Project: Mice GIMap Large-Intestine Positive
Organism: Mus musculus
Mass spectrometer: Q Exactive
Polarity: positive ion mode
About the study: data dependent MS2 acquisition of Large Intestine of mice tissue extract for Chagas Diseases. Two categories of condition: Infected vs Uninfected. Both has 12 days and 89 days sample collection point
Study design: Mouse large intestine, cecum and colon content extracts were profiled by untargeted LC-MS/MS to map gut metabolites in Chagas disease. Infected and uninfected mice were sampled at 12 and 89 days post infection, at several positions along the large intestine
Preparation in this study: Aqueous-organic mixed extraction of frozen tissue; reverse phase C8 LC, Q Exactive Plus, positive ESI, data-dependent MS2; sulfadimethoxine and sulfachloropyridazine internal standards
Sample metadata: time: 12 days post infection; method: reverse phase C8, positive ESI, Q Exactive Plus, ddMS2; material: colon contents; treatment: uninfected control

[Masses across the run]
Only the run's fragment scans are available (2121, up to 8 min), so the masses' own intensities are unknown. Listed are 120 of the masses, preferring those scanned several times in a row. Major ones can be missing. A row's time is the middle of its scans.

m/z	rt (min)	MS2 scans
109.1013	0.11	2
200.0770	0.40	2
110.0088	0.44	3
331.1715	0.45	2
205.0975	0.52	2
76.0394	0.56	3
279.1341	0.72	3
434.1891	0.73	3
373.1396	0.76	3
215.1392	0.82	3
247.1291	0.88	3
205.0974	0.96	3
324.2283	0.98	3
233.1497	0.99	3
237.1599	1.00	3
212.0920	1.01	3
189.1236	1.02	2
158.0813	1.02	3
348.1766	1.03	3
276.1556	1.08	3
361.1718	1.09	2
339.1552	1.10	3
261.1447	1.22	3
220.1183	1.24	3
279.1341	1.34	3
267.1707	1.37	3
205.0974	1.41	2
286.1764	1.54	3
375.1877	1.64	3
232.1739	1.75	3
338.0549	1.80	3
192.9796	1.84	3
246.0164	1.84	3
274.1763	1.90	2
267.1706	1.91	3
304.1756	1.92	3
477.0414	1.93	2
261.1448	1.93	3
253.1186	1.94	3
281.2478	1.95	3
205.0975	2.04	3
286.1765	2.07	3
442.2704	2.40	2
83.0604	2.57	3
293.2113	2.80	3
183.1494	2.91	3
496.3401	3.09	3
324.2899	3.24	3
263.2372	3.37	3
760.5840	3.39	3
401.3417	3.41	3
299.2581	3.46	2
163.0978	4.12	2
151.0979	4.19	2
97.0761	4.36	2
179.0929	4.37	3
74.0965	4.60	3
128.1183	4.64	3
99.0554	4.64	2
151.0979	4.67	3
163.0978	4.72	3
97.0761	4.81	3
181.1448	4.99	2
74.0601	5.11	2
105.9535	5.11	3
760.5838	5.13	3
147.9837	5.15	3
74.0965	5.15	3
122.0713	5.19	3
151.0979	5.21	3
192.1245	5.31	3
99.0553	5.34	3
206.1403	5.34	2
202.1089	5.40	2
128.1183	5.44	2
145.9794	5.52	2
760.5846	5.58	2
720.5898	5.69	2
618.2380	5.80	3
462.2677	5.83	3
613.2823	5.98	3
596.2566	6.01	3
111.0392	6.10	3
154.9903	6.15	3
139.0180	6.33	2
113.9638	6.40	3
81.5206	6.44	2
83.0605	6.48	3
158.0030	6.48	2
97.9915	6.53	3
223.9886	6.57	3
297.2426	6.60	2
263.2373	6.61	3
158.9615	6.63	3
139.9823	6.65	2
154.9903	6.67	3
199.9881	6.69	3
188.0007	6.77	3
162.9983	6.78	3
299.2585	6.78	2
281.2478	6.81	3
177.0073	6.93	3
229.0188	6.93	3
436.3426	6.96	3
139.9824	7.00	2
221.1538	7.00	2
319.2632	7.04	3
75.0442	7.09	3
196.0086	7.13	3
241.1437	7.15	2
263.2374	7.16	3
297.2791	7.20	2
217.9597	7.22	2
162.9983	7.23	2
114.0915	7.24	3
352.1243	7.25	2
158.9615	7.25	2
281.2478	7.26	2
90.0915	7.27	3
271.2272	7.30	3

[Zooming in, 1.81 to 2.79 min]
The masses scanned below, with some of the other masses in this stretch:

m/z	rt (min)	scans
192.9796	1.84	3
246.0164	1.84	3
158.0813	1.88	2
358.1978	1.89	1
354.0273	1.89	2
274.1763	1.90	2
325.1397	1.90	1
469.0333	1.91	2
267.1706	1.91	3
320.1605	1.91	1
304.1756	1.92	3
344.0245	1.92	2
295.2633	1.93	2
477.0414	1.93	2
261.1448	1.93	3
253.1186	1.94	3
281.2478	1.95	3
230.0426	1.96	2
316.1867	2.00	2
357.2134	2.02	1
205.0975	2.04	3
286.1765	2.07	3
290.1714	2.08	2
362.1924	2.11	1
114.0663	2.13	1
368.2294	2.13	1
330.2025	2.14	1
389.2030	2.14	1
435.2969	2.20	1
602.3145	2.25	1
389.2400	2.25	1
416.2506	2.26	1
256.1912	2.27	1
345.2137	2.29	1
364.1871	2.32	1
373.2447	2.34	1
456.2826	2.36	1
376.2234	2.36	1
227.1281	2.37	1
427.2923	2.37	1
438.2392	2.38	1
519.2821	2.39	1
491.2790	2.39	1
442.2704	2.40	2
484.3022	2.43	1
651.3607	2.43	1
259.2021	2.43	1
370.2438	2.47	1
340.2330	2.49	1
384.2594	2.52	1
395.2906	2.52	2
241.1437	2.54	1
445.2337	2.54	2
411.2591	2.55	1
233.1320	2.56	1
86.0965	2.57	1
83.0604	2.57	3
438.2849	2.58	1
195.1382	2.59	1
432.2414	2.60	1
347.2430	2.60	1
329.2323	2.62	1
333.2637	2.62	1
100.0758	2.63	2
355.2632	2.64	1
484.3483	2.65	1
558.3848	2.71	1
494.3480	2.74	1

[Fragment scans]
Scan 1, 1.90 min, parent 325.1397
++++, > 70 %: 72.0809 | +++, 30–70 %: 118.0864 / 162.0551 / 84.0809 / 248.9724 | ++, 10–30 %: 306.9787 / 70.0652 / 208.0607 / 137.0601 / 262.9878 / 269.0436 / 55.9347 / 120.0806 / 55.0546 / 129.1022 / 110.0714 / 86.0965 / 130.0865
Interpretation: Ion formula probably C15H21N2O6+.
Assigned peaks:
  55.0546 C4H7+
  70.0652 C4H8N+
  72.0809 C4H10N+
  84.0809 C5H10N+
  86.0965 C5H12N+
  118.0864 C5H12NO2+
  120.0806 C8H10N+
  129.1022 C6H13N2O+
  130.0865 C6H12NO2+
  137.0601 C8H9O2+
  162.0551 C9H8NO2+
  208.0607 C10H10NO4+

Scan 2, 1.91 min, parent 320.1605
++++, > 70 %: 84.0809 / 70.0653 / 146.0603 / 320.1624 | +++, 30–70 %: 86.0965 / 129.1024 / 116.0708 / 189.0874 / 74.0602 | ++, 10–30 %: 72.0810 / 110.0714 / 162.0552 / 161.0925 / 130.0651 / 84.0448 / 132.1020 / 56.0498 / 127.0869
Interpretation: Ion formula probably C16H22N3O4+. Another ion of the same compound would help confirm this.
Assigned peaks:
  56.0498 C3H6N+
  70.0653 C4H8N+
  72.0810 C4H10N+
  74.0602 C3H8NO+
  84.0448 C4H6NO+
  84.0809 C5H10N+
  86.0965 C5H12N+
  110.0714 C5H8N3+
  116.0708 C5H10NO2+
  127.0869 C6H11N2O+
  129.1024 C6H13N2O+
  130.0651 C9H8N+
  132.1020 C6H14NO2+
  146.0603 C9H8NO+
  161.0925 C6H13N2O3+
  162.0552 C9H8NO2+
  189.0874 C7H13N2O4+
  320.1624 C16H22N3O4+ (precursor)

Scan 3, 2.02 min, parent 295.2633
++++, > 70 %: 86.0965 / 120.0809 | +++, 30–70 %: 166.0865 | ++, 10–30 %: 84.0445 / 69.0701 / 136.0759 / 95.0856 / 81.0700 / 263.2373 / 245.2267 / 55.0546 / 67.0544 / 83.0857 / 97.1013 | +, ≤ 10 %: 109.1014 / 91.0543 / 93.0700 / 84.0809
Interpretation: Mass differences fit CH4O to 263.2373. Fragments with one fitting formula: 109.1014 C8H13+, 97.1013 C7H13+, 95.0856 C7H11+, 93.0700 C7H9+, 91.0543 C7H7+, 86.0965 C5H12N+, 84.0809 C5H10N+, 84.0445 C4H6NO+, 83.0857 C6H11+, 81.0700 C6H9+, 69.0701 C5H9+, 67.0544 C5H7+, 55.0546 C4H7+. Possible markers: 86.0965 (leucine or isoleucine immonium), 84.0445 (glutamate or glutamine fragment). No formula scored well. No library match.

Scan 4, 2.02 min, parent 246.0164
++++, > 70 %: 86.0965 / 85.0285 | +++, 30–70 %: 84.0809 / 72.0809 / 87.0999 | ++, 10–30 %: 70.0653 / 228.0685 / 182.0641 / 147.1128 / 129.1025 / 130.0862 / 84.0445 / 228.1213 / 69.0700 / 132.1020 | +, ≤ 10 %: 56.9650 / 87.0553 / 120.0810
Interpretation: Ion formula probably C10H9KNO4+. Another ion of the same compound would help confirm this. Much of the strong signal is not assigned to this ion.

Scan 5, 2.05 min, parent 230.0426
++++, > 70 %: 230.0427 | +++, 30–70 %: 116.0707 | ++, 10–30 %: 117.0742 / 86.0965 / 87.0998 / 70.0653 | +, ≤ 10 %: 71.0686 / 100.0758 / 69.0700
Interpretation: The ion is C10H9NNaO4+. Another ion of the same compound would help confirm this.

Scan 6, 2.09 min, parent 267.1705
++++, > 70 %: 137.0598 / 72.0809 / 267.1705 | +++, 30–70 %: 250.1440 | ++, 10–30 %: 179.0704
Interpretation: Likely COc1cc(CCC(=O)NCCCCN)ccc1O (C14H22N2O3, [M+H]+). Class: Phenols.
Chance of each structure for C14H22N2O3 [M+H]+:
  COc1cc(CCC(=O)NCCCCN)ccc1O, p=0.77
  other, p=0.23
Assigned peaks:
  72.0809 C4H10N+ (piece *CCCCN)
  137.0598 C8H9O2+ (piece *Cc1ccc(O)c(OC)c1)
  179.0704 C10H11O3+ (piece *C(=O)CCc1ccc(O)c(OC)c1)
  250.1440 C14H20NO3+ (NH3 lost)
  267.1705 C14H23N2O3+ (precursor)

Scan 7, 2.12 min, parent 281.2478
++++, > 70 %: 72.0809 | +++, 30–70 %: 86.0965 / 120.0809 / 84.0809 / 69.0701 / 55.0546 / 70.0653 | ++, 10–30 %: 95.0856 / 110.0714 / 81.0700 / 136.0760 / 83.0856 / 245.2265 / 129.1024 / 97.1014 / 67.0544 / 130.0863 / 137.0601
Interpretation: Mass differences fit 2 H2O to 245.2265. Fragments with one fitting formula: 97.1014 C7H13+, 95.0856 C7H11+, 83.0856 C6H11+, 81.0700 C6H9+, 72.0809 C4H10N+, 70.0653 C4H8N+, 69.0701 C5H9+, 67.0544 C5H7+, 55.0546 C4H7+. Possible markers: 70.0653 (proline immonium). No formula scored well. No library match.

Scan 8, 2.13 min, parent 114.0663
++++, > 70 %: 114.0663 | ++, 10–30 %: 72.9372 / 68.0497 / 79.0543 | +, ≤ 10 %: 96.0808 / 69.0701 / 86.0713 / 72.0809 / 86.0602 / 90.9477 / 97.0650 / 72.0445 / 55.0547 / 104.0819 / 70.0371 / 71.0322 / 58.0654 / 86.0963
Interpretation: The ion is C4H8N3O+.

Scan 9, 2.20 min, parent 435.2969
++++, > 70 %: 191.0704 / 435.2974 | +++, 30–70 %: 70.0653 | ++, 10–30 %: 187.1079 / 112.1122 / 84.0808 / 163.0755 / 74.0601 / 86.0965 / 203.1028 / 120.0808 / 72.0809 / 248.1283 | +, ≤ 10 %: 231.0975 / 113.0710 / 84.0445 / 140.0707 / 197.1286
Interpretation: Tentative formulas, best first: C23H39N4O4+, score 0.64. Top candidate: [M+H]+ of C23H38N4O4. Assuming C23H39N4O4+: fragment formulas: 248.1283 C14H18NO3+, 203.1028 C8H15N2O4+, 197.1286 C10H17N2O2+, 191.0704 C11H11O3+, 187.1079 C8H15N2O3+, 163.0755 C10H11O2+, 140.0707 C7H10NO2+, 120.0808 C8H10N+, 113.0710 C5H9N2O+, 112.1122 C7H14N+, 86.0965 C5H12N+, 84.0808 C5H10N+, 84.0445 C4H6NO+, 74.0601 C3H8NO+, 72.0809 C4H10N+, 70.0653 C4H8N+. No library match.

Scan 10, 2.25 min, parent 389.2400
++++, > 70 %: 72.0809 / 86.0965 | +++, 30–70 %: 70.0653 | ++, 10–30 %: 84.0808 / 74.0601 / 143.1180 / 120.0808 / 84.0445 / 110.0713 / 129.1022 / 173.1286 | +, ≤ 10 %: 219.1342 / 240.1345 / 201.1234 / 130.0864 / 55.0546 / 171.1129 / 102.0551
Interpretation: Likely formula C17H32N4O6 ([M+H]+, ion C17H33N4O6+). Class: Polypeptides.
Assigned peaks:
  55.0546 C4H7+
  70.0653 C4H8N+
  72.0809 C4H10N+
  74.0601 C3H8NO+
  84.0445 C4H6NO+
  84.0808 C5H10N+
  86.0965 C5H12N+
  102.0551 C4H8NO2+
  110.0713 C5H8N3+
  120.0808 C8H10N+
  129.1022 C6H13N2O+
  130.0864 C6H12NO2+
  143.1180 C7H15N2O+
  171.1129 C8H15N2O2+
  173.1286 C8H17N2O2+
  201.1234 C9H17N2O3+
  219.1342 C9H19N2O4+
  240.1345 C11H18N3O3+

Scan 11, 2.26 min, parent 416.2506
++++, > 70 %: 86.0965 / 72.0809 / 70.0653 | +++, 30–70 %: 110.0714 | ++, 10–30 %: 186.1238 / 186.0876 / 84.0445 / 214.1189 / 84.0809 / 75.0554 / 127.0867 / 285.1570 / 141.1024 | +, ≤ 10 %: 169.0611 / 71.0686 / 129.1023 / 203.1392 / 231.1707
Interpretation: Likely formula C18H33N5O6 ([M+H]+, ion C18H34N5O6+).
Assigned peaks:
  70.0653 C4H8N+
  72.0809 C4H10N+
  75.0554 C2H7N2O+
  84.0445 C4H6NO+
  84.0809 C5H10N+
  86.0965 C5H12N+
  110.0714 C5H8N3+
  127.0867 C6H11N2O+
  129.1023 C6H13N2O+
  141.1024 C7H13N2O+
  169.0611 C7H9N2O3+
  186.0876 C7H12N3O3+
  186.1238 C8H16N3O2+
  203.1392 C9H19N2O3+
  214.1189 C9H16N3O3+
  231.1707 C11H23N2O3+

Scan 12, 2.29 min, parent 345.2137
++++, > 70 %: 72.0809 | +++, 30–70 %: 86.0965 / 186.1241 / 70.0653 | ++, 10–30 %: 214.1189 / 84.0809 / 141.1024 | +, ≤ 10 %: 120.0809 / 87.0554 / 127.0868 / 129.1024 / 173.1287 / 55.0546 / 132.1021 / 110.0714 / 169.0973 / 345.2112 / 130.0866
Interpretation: Likely formula C15H28N4O5 ([M+H]+, ion C15H29N4O5+).
Chance of each structure for C15H28N4O5 [M+H]+:
  Val-Asn-Ile, CCC(C)C(NC(=O)C(CC(N)=O)NC(=O)C(N)C(C)C)C(=O)O, p=0.17
  Val-Asn-Leu, CC(C)CC(NC(=O)C(CC(N)=O)NC(=O)C(N)C(C)C)C(=O)O, p=0.14
  other, p=0.69
Assigned peaks:
  55.0546 C4H7+
  70.0653 C4H8N+
  72.0809 C4H10N+
  84.0809 C5H10N+
  86.0965 C5H12N+
  87.0554 C3H7N2O+
  110.0714 C5H8N3+
  120.0809 C8H10N+
  127.0868 C6H11N2O+
  129.1024 C6H13N2O+
  130.0866 C6H12NO2+
  132.1021 C6H14NO2+
  141.1024 C7H13N2O+
  169.0973 C8H13N2O2+
  173.1287 C8H17N2O2+
  186.1241 C8H16N3O2+
  214.1189 C9H16N3O3+
  345.2112 C15H29N4O5+ (precursor)

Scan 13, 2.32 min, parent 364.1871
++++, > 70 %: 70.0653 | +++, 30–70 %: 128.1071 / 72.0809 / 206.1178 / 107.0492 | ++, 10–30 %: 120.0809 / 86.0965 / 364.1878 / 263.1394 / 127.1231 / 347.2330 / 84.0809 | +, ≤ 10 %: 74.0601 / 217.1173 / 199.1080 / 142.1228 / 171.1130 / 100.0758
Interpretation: Likely formula C18H25N3O5 ([M+H]+, ion C18H26N3O5+).
Chance of each structure for C18H25N3O5 [M+H]+:
  Thr-Pro-Phe, CC(O)C(N)C(=O)N1CCCC1C(=O)NC(Cc1ccccc1)C(=O)O, p=0.15
  Thr-Phe-Pro, CC(O)C(N)C(=O)NC(Cc1ccccc1)C(=O)N1CCCC1C(=O)O, p=0.06
  Pro-Thr-Phe, CC(O)C(NC(=O)C1CCCN1)C(=O)NC(Cc1ccccc1)C(=O)O, p=0.05
  other, p=0.74
Assigned peaks:
  70.0653 C4H8N+
  72.0809 C4H10N+
  74.0601 C3H8NO+
  84.0809 C5H10N+
  86.0965 C5H12N+
  100.0758 C5H10NO+
  107.0492 C7H7O+
  120.0809 C8H10N+
  127.1231 C7H15N2+
  128.1071 C7H14NO+
  142.1228 C8H16NO+
  171.1130 C8H15N2O2+
  199.1080 C9H15N2O3+
  206.1178 C12H16NO2+
  263.1394 C14H19N2O3+
  364.1878 C18H26N3O5+ (precursor)

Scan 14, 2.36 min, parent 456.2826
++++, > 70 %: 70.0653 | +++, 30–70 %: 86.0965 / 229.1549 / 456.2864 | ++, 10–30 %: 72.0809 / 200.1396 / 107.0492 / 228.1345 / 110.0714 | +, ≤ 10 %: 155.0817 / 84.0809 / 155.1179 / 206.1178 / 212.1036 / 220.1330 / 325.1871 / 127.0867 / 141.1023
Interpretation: Likely formula C21H37N5O6 ([M+H]+, ion C21H38N5O6+). Class: Polypeptides.
Assigned peaks:
  70.0653 C4H8N+
  72.0809 C4H10N+
  84.0809 C5H10N+
  86.0965 C5H12N+
  107.0492 C7H7O+
  110.0714 C5H8N3+
  127.0867 C6H11N2O+
  141.1023 C7H13N2O+
  155.0817 C7H11N2O2+
  155.1179 C8H15N2O+
  200.1396 C9H18N3O2+
  206.1178 C12H16NO2+
  212.1036 C9H14N3O3+
  220.1330 C13H18NO2+
  228.1345 C10H18N3O3+
  229.1549 C11H21N2O3+
  325.1871 C15H25N4O4+
  456.2864 C21H38N5O6+ (precursor)

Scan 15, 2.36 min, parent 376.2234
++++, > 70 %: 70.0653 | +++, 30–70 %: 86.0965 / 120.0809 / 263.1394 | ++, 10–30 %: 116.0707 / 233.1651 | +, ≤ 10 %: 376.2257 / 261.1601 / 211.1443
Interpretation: Tentatively Leu-Phe-Pro, CC(C)CC(N)C(=O)NC(Cc1ccccc1)C(=O)N1CCCC1C(=O)O or a related isomer (C20H29N3O4, [M+H]+).
Chance of each structure for C20H29N3O4 [M+H]+:
  Leu-Phe-Pro, CC(C)CC(N)C(=O)NC(Cc1ccccc1)C(=O)N1CCCC1C(=O)O, p=0.25
  Ile-Phe-Pro, CCC(C)C(N)C(=O)NC(Cc1ccccc1)C(=O)N1CCCC1C(=O)O, p=0.09
  Phe-Leu-Pro, CC(C)CC(NC(=O)C(N)Cc1ccccc1)C(=O)N1CCCC1C(=O)O, p=0.04
  Phe-Ile-Pro, CCC(C)C(NC(=O)C(N)Cc1ccccc1)C(=O)N1CCCC1C(=O)O, p=0.04
  other, p=0.58
Assigned peaks:
  70.0653 C4H8N+
  86.0965 C5H12N+
  116.0707 C5H10NO2+
  120.0809 C8H10N+
  211.1443 C11H19N2O2+
  233.1651 C14H21N2O+
  261.1601 C15H21N2O2+
  263.1394 C14H19N2O3+
  376.2257 C20H30N3O4+ (precursor)

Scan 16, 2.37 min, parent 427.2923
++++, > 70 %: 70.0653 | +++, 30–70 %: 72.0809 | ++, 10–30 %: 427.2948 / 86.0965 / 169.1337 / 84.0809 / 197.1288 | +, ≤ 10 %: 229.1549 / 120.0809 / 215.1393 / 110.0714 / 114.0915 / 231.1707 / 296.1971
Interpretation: Likely formula C21H38N4O5 ([M+H]+, ion C21H39N4O5+).
Assigned peaks:
  70.0653 C4H8N+
  72.0809 C4H10N+
  84.0809 C5H10N+
  86.0965 C5H12N+
  110.0714 C5H8N3+
  114.0915 C6H12NO+
  120.0809 C8H10N+
  169.1337 C9H17N2O+
  197.1288 C10H17N2O2+
  215.1393 C10H19N2O3+
  229.1549 C11H21N2O3+
  231.1707 C11H23N2O3+
  296.1971 C15H26N3O3+
  427.2948 C21H39N4O5+ (precursor)

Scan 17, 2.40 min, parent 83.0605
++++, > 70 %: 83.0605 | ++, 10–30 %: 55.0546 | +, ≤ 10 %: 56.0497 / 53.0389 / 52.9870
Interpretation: Likely formula C4H6N2 ([M+H]+, ion C4H7N2+).

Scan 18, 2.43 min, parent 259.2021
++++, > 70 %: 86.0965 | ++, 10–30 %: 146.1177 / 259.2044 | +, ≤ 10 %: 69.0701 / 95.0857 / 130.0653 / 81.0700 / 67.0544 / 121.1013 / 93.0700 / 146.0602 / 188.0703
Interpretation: Likely formula C13H26N2O3 ([M+H]+, ion C13H27N2O3+).
Assigned peaks:
  67.0544 C5H7+
  69.0701 C5H9+
  81.0700 C6H9+
  86.0965 C5H12N+
  93.0700 C7H9+
  95.0857 C7H11+
  121.1013 C9H13+
  130.0653 C9H8N+
  146.1177 C7H16NO2+
  259.2044 C13H27N2O3+ (precursor)

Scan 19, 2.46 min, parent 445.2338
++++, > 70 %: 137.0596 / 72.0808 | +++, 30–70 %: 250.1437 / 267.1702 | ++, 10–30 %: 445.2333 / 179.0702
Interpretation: Tentatively JBIR-94, COc1cc(CCC(=O)NCCCCNC(=O)CCc2ccc(O)c(OC)c2)ccc1O (C24H32N2O6, [M+H]+). Class: Phenols.
Chance of each structure for C24H32N2O6 [M+H]+:
  JBIR-94, COc1cc(CCC(=O)NCCCCNC(=O)CCc2ccc(O)c(OC)c2)ccc1O, p=0.69
  other, p=0.31
Assigned peaks:
  72.0808 C4H10N+
  137.0596 C8H9O2+
  179.0702 C10H11O3+
  250.1437 C14H20NO3+
  267.1702 C14H23N2O3+
  445.2333 C24H33N2O6+ (precursor)

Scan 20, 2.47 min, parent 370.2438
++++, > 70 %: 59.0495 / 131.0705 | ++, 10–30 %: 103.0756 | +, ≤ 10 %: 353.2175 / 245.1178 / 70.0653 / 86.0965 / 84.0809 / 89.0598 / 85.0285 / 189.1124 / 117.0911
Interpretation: The ion is C16H36NO8+.
Assigned peaks:
  59.0495 C3H7O+
  85.0285 C4H5O2+
  89.0598 C4H9O2+
  103.0756 C5H11O2+
  117.0911 C6H13O2+
  131.0705 C6H11O3+
  189.1124 C9H17O4+
  353.2175 C16H33O8+ (NH3 lost)

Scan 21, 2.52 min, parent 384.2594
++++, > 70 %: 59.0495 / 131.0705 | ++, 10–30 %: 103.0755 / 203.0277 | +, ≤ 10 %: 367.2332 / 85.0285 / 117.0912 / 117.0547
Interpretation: Likely formula C17H34O8 ([M+NH4]+, ion C17H38NO8+).
Assigned peaks:
  59.0495 C3H7O+
  85.0285 C4H5O2+
  103.0755 C5H11O2+
  117.0547 C5H9O3+
  117.0912 C6H13O2+
  131.0705 C6H11O3+
  367.2332 C17H35O8+ (NH3 lost)

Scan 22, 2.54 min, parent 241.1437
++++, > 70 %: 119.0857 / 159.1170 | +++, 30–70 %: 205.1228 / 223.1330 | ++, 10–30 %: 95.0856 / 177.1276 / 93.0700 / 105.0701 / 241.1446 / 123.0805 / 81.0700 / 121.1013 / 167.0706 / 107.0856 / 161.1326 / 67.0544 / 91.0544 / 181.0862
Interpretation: Likely formula C13H20O4 ([M+H]+, ion C13H21O4+).
Assigned peaks:
  67.0544 C5H7+
  81.0700 C6H9+
  91.0544 C7H7+
  93.0700 C7H9+
  95.0856 C7H11+
  105.0701 C8H9+
  107.0856 C8H11+
  119.0857 C9H11+
  121.1013 C9H13+
  123.0805 C8H11O+
  159.1170 C12H15+
  161.1326 C12H17+ (CH4O4 lost)
  167.0706 C9H11O3+ (C4H10O lost)
  177.1276 C12H17O+ (CH2O2 + H2O lost)
  181.0862 C10H13O3+ (C3H8O lost)
  205.1228 C13H17O2+ (2 H2O lost)
  223.1330 C13H19O3+ (H2O lost)
  241.1446 C13H21O4+ (precursor)

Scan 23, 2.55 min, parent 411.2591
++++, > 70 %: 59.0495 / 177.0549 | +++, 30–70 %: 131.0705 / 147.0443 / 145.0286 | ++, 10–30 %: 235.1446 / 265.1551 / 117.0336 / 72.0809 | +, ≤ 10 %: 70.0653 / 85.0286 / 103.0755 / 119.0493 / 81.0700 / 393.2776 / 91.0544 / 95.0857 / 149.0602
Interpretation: Ion formula probably C19H39O9+. Another ion of the same compound would help confirm this.
Assigned peaks:
  59.0495 C3H7O+
  81.0700 C6H9+
  85.0286 C4H5O2+
  91.0544 C7H7+
  95.0857 C7H11+
  103.0755 C5H11O2+
  117.0336 C8H5O+
  119.0493 C8H7O+
  131.0705 C6H11O3+
  145.0286 C9H5O2+
  147.0443 C9H7O2+
  149.0602 C9H9O2+
  177.0549 C10H9O3+

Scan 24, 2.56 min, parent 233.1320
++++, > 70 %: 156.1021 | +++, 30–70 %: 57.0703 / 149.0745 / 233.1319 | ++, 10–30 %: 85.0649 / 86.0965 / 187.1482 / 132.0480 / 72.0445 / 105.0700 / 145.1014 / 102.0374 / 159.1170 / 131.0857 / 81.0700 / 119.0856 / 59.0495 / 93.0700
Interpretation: Likely formula C10H20N2O2S ([M+H]+, ion C10H21N2O2S+). Class: Carboxylic acids and derivatives.
Chance of each structure for C10H20N2O2S [M+H]+:
  CCC(C)C(=O)NCCC(=O)NCCS (in silico), p=0.15
  other, p=0.85
Assigned peaks:
  57.0703 C4H9+
  59.0495 C3H7O+
  72.0445 C3H6NO+
  81.0700 C6H9+
  85.0649 C5H9O+
  86.0965 C5H12N+
  93.0700 C7H9+
  102.0374 C4H8NS+
  105.0700 C8H9+
  119.0856 C9H11+
  131.0857 C10H11+
  132.0480 C5H10NOS+
  149.0745 C5H13N2OS+ (C5H8O lost)
  156.1021 C8H14NO2+ (C2H7NS lost)
  233.1319 C10H21N2O2S+ (precursor)

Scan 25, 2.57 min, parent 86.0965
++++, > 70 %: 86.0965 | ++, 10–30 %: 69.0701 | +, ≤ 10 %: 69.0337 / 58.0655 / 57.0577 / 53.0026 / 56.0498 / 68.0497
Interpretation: Likely formula C5H11N ([M+H]+, ion C5H12N+).
Chance of each structure for C5H11N [M+H]+:
  pentan-2-imine, CCCC(C)=N, p=0.11
  Piperidine, C1CCNCC1, p=0.10
  other, p=0.79
Assigned peaks:
  56.0498 C3H6N+ (C2H6 lost)
  58.0655 C3H8N+ (C2H4 lost)
  69.0701 C5H9+ (NH3 lost)
  86.0965 C5H12N+ (precursor)

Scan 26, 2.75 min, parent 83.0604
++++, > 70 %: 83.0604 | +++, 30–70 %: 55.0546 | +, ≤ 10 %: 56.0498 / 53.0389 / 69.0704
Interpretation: Likely formula C4H6N2 ([M+H]+, ion C4H7N2+).

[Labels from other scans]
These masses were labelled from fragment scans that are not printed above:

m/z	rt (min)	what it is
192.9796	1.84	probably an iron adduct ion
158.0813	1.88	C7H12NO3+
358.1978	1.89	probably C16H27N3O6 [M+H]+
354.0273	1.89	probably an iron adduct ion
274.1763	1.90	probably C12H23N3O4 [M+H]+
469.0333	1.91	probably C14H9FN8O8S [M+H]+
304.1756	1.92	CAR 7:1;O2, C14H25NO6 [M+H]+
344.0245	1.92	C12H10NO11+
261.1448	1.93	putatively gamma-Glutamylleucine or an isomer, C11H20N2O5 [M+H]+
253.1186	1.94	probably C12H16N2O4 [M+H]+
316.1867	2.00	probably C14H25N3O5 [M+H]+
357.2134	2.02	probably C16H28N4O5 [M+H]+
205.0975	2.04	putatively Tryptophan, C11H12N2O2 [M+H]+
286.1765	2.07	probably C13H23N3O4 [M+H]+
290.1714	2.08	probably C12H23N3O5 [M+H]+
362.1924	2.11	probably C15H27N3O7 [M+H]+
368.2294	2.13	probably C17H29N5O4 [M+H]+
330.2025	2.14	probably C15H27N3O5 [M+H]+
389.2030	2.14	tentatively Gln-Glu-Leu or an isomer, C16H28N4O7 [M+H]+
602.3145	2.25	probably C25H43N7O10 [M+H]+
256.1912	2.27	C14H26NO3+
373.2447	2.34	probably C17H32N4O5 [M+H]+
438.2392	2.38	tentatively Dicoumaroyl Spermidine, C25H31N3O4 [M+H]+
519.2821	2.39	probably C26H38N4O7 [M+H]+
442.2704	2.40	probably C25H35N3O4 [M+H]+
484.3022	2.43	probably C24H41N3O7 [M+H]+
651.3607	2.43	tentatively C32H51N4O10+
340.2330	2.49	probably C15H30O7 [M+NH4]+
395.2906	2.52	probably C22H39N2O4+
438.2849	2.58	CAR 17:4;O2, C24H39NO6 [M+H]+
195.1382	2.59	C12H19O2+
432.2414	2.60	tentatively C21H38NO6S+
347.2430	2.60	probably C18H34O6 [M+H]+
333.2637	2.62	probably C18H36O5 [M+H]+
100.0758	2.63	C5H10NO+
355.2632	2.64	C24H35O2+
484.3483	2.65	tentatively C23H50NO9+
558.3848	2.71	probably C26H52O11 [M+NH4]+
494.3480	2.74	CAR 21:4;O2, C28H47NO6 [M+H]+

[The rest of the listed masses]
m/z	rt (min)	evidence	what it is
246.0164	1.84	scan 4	tentatively C10H9KNO4+ (the spectrum may be mixed)
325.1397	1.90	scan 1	tentatively C15H21N2O6+
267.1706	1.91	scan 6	likely COc1cc(CCC(=O)NCCCCN)ccc1O, C14H22N2O3 [M+H]+
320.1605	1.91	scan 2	tentatively C16H22N3O4+
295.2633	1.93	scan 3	unassigned
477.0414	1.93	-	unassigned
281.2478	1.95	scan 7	unassigned
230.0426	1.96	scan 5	probably C10H9NNaO4+
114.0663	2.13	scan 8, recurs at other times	probably C4H8N3O+ (perhaps background, or a peak's tail)
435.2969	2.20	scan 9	unassigned
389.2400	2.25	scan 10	probably C17H32N4O6 [M+H]+
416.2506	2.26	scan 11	probably C18H33N5O6 [M+H]+
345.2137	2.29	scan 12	probably C15H28N4O5 [M+H]+
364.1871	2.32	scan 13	probably C18H25N3O5 [M+H]+
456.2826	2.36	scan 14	probably C21H37N5O6 [M+H]+
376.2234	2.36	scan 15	tentatively Leu-Phe-Pro or an isomer, C20H29N3O4 [M+H]+
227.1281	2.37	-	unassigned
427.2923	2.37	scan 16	probably C21H38N4O5 [M+H]+
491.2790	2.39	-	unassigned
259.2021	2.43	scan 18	probably C13H26N2O3 [M+H]+
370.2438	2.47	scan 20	C16H36NO8+
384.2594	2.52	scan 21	probably C17H34O8 [M+NH4]+
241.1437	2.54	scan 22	probably C13H20O4 [M+H]+
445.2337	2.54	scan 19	tentatively JBIR-94, C24H32N2O6 [M+H]+
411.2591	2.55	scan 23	tentatively C19H39O9+
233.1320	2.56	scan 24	probably C10H20N2O2S [M+H]+
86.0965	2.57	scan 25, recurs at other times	probably C5H11N [M+H]+ (perhaps background, or a peak's tail)
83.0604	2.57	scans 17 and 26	probably C4H6N2 [M+H]+
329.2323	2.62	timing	probably [M+H-H2O]+ of the molecule that gives 347.2430 (C18H34O6)

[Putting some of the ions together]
- At 2.60 min, 2 masses probably come from one molecule, C18H34O6: 347.2430 [M+H]+ and 329.2323 [M+H-H2O]+.